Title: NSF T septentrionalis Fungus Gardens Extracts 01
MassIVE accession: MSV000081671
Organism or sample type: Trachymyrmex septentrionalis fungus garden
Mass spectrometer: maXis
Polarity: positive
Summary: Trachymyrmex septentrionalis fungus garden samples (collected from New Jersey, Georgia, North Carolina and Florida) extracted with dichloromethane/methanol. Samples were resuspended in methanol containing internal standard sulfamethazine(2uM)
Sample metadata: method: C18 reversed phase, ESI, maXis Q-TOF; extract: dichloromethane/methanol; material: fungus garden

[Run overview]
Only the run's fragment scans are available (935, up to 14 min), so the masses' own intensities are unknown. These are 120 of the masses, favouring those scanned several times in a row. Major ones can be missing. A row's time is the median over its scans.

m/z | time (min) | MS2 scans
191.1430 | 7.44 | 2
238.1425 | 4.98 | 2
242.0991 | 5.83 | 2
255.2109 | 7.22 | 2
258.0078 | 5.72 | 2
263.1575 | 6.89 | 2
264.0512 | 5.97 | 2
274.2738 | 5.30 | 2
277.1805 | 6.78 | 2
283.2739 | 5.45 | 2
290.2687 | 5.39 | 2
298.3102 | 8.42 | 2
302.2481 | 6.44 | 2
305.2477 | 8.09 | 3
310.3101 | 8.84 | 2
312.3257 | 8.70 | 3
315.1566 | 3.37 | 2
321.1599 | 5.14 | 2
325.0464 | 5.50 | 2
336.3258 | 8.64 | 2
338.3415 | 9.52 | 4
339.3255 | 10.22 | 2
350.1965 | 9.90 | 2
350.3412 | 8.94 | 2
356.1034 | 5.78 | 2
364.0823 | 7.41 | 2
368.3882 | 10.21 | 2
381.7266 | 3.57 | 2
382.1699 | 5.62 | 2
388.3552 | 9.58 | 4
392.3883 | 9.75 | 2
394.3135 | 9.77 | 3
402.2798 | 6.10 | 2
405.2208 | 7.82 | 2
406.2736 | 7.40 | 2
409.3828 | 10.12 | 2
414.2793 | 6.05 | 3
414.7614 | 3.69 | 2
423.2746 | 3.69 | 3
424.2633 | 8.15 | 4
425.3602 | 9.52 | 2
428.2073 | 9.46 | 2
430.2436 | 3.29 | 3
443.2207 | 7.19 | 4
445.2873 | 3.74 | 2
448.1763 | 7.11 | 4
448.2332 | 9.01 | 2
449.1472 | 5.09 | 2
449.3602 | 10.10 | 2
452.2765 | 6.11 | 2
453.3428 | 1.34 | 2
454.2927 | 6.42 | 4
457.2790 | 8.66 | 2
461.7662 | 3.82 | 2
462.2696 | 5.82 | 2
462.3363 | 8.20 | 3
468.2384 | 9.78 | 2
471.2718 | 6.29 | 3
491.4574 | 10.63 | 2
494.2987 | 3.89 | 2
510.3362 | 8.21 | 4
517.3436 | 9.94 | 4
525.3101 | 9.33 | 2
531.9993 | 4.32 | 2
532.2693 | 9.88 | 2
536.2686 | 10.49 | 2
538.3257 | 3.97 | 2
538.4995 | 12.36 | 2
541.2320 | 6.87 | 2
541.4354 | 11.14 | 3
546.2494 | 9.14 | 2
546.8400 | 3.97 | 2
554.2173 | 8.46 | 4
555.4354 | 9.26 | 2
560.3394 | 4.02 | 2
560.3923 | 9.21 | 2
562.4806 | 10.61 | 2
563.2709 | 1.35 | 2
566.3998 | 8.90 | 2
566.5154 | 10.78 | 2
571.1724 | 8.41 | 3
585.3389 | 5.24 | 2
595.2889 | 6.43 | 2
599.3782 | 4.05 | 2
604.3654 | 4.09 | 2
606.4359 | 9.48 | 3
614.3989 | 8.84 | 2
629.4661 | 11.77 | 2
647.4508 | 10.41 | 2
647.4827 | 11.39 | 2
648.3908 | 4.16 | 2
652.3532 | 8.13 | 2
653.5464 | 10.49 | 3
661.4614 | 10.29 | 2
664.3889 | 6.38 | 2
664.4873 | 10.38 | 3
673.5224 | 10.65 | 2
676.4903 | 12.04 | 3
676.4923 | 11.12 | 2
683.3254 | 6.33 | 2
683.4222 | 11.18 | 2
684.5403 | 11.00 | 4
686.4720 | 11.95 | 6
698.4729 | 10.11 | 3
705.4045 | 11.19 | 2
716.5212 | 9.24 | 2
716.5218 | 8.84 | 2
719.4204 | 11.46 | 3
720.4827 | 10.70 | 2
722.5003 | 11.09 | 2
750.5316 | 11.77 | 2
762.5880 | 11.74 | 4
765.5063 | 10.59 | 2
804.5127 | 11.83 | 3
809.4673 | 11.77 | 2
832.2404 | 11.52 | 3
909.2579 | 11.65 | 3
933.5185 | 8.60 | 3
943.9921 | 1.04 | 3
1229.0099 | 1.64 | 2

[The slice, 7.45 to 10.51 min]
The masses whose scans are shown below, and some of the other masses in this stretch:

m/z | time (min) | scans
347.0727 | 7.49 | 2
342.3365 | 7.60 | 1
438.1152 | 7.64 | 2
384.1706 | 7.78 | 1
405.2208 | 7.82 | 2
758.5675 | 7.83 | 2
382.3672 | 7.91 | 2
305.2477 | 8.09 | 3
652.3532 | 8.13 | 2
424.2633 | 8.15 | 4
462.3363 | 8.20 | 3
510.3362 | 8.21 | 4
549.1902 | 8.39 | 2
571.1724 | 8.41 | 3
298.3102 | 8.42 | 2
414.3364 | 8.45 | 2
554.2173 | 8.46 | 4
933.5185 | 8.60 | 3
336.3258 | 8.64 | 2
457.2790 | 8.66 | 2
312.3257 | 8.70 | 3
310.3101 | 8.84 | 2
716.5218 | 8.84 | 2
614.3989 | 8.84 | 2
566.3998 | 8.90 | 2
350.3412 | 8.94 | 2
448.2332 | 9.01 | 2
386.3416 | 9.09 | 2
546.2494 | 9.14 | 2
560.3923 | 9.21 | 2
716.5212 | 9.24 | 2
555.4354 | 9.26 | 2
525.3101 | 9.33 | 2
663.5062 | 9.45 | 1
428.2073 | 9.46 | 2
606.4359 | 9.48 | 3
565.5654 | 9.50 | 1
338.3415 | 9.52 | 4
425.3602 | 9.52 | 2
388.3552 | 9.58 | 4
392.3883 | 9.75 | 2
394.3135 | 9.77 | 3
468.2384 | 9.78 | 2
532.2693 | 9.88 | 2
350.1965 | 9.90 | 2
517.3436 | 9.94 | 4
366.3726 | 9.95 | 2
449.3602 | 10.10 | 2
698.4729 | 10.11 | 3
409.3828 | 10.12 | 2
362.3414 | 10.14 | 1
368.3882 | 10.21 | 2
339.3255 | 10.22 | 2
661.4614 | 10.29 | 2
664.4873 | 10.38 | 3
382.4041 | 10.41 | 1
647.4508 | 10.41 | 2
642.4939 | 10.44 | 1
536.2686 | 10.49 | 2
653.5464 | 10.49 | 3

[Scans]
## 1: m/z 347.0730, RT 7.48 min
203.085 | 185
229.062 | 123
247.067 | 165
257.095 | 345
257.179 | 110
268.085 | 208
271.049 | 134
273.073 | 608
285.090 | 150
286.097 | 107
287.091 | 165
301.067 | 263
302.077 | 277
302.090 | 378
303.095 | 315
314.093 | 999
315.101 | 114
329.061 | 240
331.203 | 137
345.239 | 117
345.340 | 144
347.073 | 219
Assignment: Best ion formula, uncertain: C21H15O3S+.
Structure candidates for C21H14O3S [M+H]+, most likely first: 7-thiophen-2-yl-5H-naphtho[3,2-c]isochromene-3,9-diol, Oc1ccc2c(c1)COc1c-2cc2ccc(O)cc2c1-c1cccs1, p=13%; 7-thiophen-3-yl-5H-naphtho[3,2-c]isochromene-3,9-diol, Oc1ccc2c(c1)COc1c-2cc2ccc(O)cc2c1-c1ccsc1, p=5%; 12-thiophen-3-yl-6H-naphtho[1,2-c]isochromene-2,8-diol, Oc1ccc2c(c1)COc1c-2cc(-c2ccsc2)c2cc(O)ccc12, p=4%; 12-thiophen-2-yl-6H-naphtho[1,2-c]isochromene-2,8-diol, Oc1ccc2c(c1)COc1c-2cc(-c2cccs2)c2cc(O)ccc12, p=4%; something else, p=74%
Annotated peaks: 203.085 C16H11+; 257.095 C19H13O+; 273.073 C19H13S+; 285.090 C20H13O2+; 286.097 C20H14O2+•; 301.067 C20H13OS+; 302.077 C20H14OS+•; 314.093 C21H14O3+•; 315.101 C21H15O3+; 347.073 C21H15O3S+ (precursor)

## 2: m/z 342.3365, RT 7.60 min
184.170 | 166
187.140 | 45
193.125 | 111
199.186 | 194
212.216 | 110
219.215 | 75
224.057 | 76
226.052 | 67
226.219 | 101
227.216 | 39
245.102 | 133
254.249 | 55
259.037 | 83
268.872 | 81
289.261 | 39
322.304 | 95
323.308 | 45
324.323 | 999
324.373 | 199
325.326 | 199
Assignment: Best ion formula, uncertain: C21H44NO2+.

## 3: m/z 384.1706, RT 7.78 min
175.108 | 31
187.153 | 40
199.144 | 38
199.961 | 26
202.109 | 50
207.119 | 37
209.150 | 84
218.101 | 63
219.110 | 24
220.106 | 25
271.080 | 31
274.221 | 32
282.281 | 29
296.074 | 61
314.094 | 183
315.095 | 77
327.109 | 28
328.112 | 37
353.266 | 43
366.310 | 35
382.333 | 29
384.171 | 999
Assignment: Best ion formula, uncertain: C24H22N3O2+.

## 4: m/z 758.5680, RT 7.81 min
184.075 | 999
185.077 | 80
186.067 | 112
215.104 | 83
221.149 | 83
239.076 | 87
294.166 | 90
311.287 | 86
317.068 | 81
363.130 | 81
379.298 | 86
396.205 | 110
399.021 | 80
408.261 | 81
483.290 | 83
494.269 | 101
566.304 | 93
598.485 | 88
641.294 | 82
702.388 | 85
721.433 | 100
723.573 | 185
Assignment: C42H81NO8P+; most likely C42H80NO8P as [M+H]+. No structure assigned.
Annotated peaks: 184.075 C12H10NO+; 215.104 C7H20O5P+; 396.205 C21H33O5P+•

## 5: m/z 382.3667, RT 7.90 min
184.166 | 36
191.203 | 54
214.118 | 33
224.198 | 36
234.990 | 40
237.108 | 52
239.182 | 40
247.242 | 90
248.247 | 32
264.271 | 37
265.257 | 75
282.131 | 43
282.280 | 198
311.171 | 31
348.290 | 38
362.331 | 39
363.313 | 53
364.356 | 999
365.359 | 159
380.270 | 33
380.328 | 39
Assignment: The ion is C24H48NO2+.
Annotated peaks: 364.356 C24H46NO+

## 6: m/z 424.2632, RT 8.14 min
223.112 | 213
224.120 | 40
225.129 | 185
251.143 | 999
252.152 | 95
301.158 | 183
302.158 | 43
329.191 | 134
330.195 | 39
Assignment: C30H34NO+; most likely C30H30O as [M+NH4]+. No structure assigned.
Structure candidates for C30H30O [M+NH4]+, most likely first: 2,4,6-tris(1-phenylethyl)phenol, CC(c1ccccc1)c1cc(C(C)c2ccccc2)c(O)c(C(C)c2ccccc2)c1, p=29%; 2,3,6-tris(1-phenylethyl)phenol, CC(c1ccccc1)c1ccc(C(C)c2ccccc2)c(C(C)c2ccccc2)c1O, p=8%; 2,4,5-tris(1-phenylethyl)phenol, CC(c1ccccc1)c1cc(C(C)c2ccccc2)c(C(C)c2ccccc2)cc1O, p=7%; something else, p=56%
Annotated peaks: 223.112 C16H15O+; 251.143 C18H19O+; 301.158 C22H21O+; 329.191 C24H25O+

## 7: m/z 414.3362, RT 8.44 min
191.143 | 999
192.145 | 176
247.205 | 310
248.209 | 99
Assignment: C27H44NO2+; most likely C27H40O2 as [M+NH4]+. No structure assigned.
Annotated peaks: 191.143 C13H19O+; 247.205 C17H27O+

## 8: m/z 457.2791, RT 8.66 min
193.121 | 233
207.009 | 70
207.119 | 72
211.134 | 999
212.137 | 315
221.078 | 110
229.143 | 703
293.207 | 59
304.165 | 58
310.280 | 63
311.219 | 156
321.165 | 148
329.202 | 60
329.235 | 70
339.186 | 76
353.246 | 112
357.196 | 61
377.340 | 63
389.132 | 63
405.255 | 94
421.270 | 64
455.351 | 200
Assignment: The ion is C24H41O8+.
Annotated peaks: 211.134 C12H19O3+; 229.143 C12H21O4+

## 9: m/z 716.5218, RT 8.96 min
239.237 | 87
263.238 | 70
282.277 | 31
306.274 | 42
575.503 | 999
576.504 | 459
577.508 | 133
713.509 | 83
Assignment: Lipid: PE 34:2 (C39H74NO8P, [M+H]+). Only the total of carbons and double bonds is known.
Annotated peaks: 239.237 C16H31O+; 575.503 C37H67O4+

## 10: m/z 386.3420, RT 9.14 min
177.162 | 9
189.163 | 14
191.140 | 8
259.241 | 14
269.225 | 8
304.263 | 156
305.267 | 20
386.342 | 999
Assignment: C26H44NO+; most likely C26H43NO as [M+H]+. No structure assigned.
Structure candidates for C26H43NO [M+H]+, most likely first: CC1CCC2C(CCC3C2CCC2(C)C(C(=O)NC4CCCCC4)CCC32)C1, p=5%; CCC1(C)CC=C2C(CCC3C(C)(C(=O)NC4CCCCC4)CCCC23C)C1 (in silico), p=5%; C=C1CCC2C(CC)(CCC3C(C)(C(=O)NC4CCCCC4)CCCC23C)C1, p=3%; something else, p=87%
Annotated peaks: 189.163 C14H21+; 259.241 C19H31+; 269.225 C20H29+; 304.263 C20H34NO+; 386.342 C26H44NO+ (precursor)

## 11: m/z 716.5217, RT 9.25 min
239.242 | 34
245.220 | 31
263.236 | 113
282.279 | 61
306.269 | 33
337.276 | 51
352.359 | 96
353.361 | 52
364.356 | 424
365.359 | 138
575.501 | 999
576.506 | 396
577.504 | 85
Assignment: Lipid: PE 34:2 (C39H74NO8P, [M+H]+).
Annotated peaks: 263.236 C18H31O+; 282.279 C18H36NO+; 352.359 C23H46NO+; 364.356 C24H46NO+; 575.501 C37H67O4+

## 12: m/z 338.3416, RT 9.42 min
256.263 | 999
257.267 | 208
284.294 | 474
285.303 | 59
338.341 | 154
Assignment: C22H44NO+; most likely C22H43NO as [M+H]+. No structure assigned.
Structure candidates for C22H43NO [M+H]+, most likely first: N-cyclohexylhexadecanamide, CCCCCCCCCCCCCCCC(=O)NC1CCCCC1, p=21%; something else, p=79%
Annotated peaks: 256.263 C16H34NO+; 284.294 C18H38NO+; 338.341 C22H44NO+ (precursor)

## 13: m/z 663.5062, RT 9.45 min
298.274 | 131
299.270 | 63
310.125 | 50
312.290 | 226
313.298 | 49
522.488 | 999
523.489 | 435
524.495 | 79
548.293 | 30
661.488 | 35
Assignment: Neutral losses: C2H8NO4P to 522.488. Tentative formulas, best first: C35H72N2O7P+, score 0.34. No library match.

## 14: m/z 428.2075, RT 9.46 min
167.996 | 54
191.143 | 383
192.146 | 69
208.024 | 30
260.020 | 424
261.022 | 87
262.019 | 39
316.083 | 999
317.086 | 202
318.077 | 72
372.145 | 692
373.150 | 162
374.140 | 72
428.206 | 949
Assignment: C25H34NOS2+; most likely C25H33NOS2 as [M+H]+. No structure assigned.
Annotated peaks: 191.143 C13H19O+; 260.020 C13H10NOS2+; 316.083 C17H18NOS2+; 372.145 C21H26NOS2+; 428.206 C25H34NOS2+ (precursor)

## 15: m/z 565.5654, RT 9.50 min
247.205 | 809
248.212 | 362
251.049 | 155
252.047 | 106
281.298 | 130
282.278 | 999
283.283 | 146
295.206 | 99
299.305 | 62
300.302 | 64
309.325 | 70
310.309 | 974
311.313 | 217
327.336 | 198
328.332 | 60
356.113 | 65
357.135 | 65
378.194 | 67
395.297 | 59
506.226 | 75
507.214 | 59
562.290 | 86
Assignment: C36H73N2O2+; most likely C36H72N2O2 as [M+H]+. No structure assigned.
Structure candidates for C36H72N2O2 [M+H]+, most likely first: N-[2-(hexadecanoylamino)ethyl]octadecanamide, CCCCCCCCCCCCCCCCCC(=O)NCCNC(=O)CCCCCCCCCCCCCCC, p=46%; something else, p=54%
Annotated peaks: 247.205 C17H27O+; 248.212 C17H28O+•; 282.278 C18H36NO+; 299.305 C18H39N2O+; 309.325 C20H41N2+; 310.309 C20H40NO+; 327.336 C20H43N2O+

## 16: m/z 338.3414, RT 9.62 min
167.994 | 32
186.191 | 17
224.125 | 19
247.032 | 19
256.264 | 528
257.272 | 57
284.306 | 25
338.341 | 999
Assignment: The ion is C22H44NO+.
Annotated peaks: 256.264 C16H34NO+; 338.341 C22H44NO+ (precursor)

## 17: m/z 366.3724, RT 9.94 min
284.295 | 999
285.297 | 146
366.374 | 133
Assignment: The ion is C24H48NO+.
Structure candidates for C24H47NO [M+H]+, most likely first: N-cyclohexyloctadecanamide, CCCCCCCCCCCCCCCCCC(=O)NC1CCCCC1, p=18%; N-(3-ethylcyclobutyl)octadecanamide, CCCCCCCCCCCCCCCCCC(=O)NC1CC(CC)C1, p=6%; something else, p=76%
Annotated peaks: 284.295 C18H38NO+; 366.374 C24H48NO+ (precursor)

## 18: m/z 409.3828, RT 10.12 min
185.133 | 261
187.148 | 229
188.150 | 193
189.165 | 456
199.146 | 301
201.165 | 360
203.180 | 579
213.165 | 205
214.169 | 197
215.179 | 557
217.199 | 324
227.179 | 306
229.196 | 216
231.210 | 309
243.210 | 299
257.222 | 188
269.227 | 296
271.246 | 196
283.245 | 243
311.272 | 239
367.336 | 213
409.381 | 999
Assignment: The ion is C30H49+.

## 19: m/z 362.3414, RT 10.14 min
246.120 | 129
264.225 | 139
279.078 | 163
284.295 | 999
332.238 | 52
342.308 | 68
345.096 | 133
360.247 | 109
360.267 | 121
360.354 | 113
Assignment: The ion is C24H44NO+.
Annotated peaks: 284.295 C18H38NO+

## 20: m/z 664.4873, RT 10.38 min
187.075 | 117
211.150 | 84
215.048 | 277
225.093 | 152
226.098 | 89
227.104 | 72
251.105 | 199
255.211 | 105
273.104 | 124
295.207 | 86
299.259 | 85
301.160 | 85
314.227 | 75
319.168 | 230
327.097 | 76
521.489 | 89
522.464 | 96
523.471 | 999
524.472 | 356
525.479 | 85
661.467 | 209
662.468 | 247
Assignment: phosphatidylethanolamine; PE 30:0; C35H70NO8P; [M+H]+.
Annotated peaks: 187.075 C12H11O2+; 227.104 C8H20O5P+; 251.105 C10H20O5P+; 255.211 C19H27+; 295.207 C21H27O+; 299.259 C18H35O3+; 522.464 C29H65NO4P+; 523.471 C33H63O4+

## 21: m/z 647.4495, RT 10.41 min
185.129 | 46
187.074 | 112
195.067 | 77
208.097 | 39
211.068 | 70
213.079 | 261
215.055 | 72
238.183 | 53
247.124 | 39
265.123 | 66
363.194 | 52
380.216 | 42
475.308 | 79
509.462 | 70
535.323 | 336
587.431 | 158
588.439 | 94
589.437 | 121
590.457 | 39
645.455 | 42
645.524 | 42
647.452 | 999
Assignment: Best ion formula, uncertain: C36H64NaO8+. A better scan would help confirm this.

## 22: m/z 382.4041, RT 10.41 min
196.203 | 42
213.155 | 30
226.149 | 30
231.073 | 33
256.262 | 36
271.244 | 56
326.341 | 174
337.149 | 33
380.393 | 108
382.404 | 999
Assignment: Best ion formula, uncertain: C25H52NO+.

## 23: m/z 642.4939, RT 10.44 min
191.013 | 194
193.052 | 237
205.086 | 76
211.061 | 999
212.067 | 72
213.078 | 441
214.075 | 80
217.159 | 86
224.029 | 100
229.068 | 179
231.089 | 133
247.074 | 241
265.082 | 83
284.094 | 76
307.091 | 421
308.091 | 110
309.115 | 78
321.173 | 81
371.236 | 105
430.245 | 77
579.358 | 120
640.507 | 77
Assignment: Best ion formula, uncertain: C36H68NO8+. Another ion of the same compound would help confirm this.
Annotated peaks: 193.052 C13H7NO+•; 205.086 C12H13O3+; 211.061 C10H11O5+; 213.078 C13H11NO2+•; 217.159 C15H21O+; 231.089 C13H13NO3+•; 430.245 C21H36NO8+

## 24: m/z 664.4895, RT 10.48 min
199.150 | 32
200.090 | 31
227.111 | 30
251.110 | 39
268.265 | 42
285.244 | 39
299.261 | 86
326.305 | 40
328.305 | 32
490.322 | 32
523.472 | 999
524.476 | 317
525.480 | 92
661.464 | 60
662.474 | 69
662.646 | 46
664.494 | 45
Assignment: Level 3: PE 30:0 | C35H70NO8P | [M+H]+.
Annotated peaks: 523.472 C33H63O4+; 664.494 C35H71NO8P+ (precursor)

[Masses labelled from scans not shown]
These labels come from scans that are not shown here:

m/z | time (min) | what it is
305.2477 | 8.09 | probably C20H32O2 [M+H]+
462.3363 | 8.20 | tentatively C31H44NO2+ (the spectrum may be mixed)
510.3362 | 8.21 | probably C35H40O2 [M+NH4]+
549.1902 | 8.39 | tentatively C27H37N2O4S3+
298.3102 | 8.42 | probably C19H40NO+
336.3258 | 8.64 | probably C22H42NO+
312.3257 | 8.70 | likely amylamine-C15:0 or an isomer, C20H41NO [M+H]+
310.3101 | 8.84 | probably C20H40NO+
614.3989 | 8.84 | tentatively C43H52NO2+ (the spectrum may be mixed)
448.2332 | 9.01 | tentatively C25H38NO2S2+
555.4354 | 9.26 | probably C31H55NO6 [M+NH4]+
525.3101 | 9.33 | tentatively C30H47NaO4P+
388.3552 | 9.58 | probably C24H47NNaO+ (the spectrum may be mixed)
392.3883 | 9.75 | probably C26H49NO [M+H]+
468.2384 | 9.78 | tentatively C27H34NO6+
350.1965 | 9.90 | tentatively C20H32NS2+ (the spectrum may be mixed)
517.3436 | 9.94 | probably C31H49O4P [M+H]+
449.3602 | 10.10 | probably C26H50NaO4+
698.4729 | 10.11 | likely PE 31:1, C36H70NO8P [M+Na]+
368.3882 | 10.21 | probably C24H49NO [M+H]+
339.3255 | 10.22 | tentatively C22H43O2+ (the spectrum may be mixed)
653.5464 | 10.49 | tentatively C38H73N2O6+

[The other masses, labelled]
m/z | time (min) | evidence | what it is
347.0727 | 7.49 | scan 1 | tentatively C21H15O3S+
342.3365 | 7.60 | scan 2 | tentatively C21H44NO2+
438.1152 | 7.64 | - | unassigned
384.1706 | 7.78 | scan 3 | tentatively C24H22N3O2+
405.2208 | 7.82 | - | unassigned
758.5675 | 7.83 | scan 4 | probably C42H80NO8P [M+H]+
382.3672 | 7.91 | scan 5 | C24H48NO2+
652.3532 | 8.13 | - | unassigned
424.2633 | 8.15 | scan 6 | probably C30H30O [M+NH4]+
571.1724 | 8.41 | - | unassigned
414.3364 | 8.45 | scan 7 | probably C27H40O2 [M+NH4]+
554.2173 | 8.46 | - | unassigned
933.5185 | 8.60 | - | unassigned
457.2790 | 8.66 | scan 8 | C24H41O8+
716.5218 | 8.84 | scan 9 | PE 34:2, C39H74NO8P [M+H]+
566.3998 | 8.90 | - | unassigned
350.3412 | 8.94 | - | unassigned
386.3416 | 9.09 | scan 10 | probably C26H43NO [M+H]+
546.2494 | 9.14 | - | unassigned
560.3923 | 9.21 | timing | probably [M+Na]+ of the molecule that gives 555.4354 (C31H55NO6)
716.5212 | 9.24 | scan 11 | PE 34:2, C39H74NO8P [M+H]+
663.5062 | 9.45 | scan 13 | unassigned
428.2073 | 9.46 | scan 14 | probably C25H33NOS2 [M+H]+
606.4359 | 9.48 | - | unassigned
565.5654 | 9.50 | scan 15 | probably C36H72N2O2 [M+H]+
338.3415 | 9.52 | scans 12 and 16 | probably C22H43NO [M+H]+
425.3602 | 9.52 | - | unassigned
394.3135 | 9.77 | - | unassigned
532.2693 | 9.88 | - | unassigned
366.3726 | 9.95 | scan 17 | C24H48NO+
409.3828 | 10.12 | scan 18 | probably C30H49+
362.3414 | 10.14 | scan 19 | C24H44NO+
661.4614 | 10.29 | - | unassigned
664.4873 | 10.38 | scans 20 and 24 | PE 30:0, C35H70NO8P [M+H]+
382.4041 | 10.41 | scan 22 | tentatively C25H52NO+
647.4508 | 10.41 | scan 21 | tentatively C36H64NaO8+
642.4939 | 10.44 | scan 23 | tentatively C36H68NO8+
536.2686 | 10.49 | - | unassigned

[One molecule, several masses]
- At 9.26 min, 2 masses probably come from one molecule, C31H55NO6: 555.4354 [M+NH4]+ and 560.3923 [M+Na]+.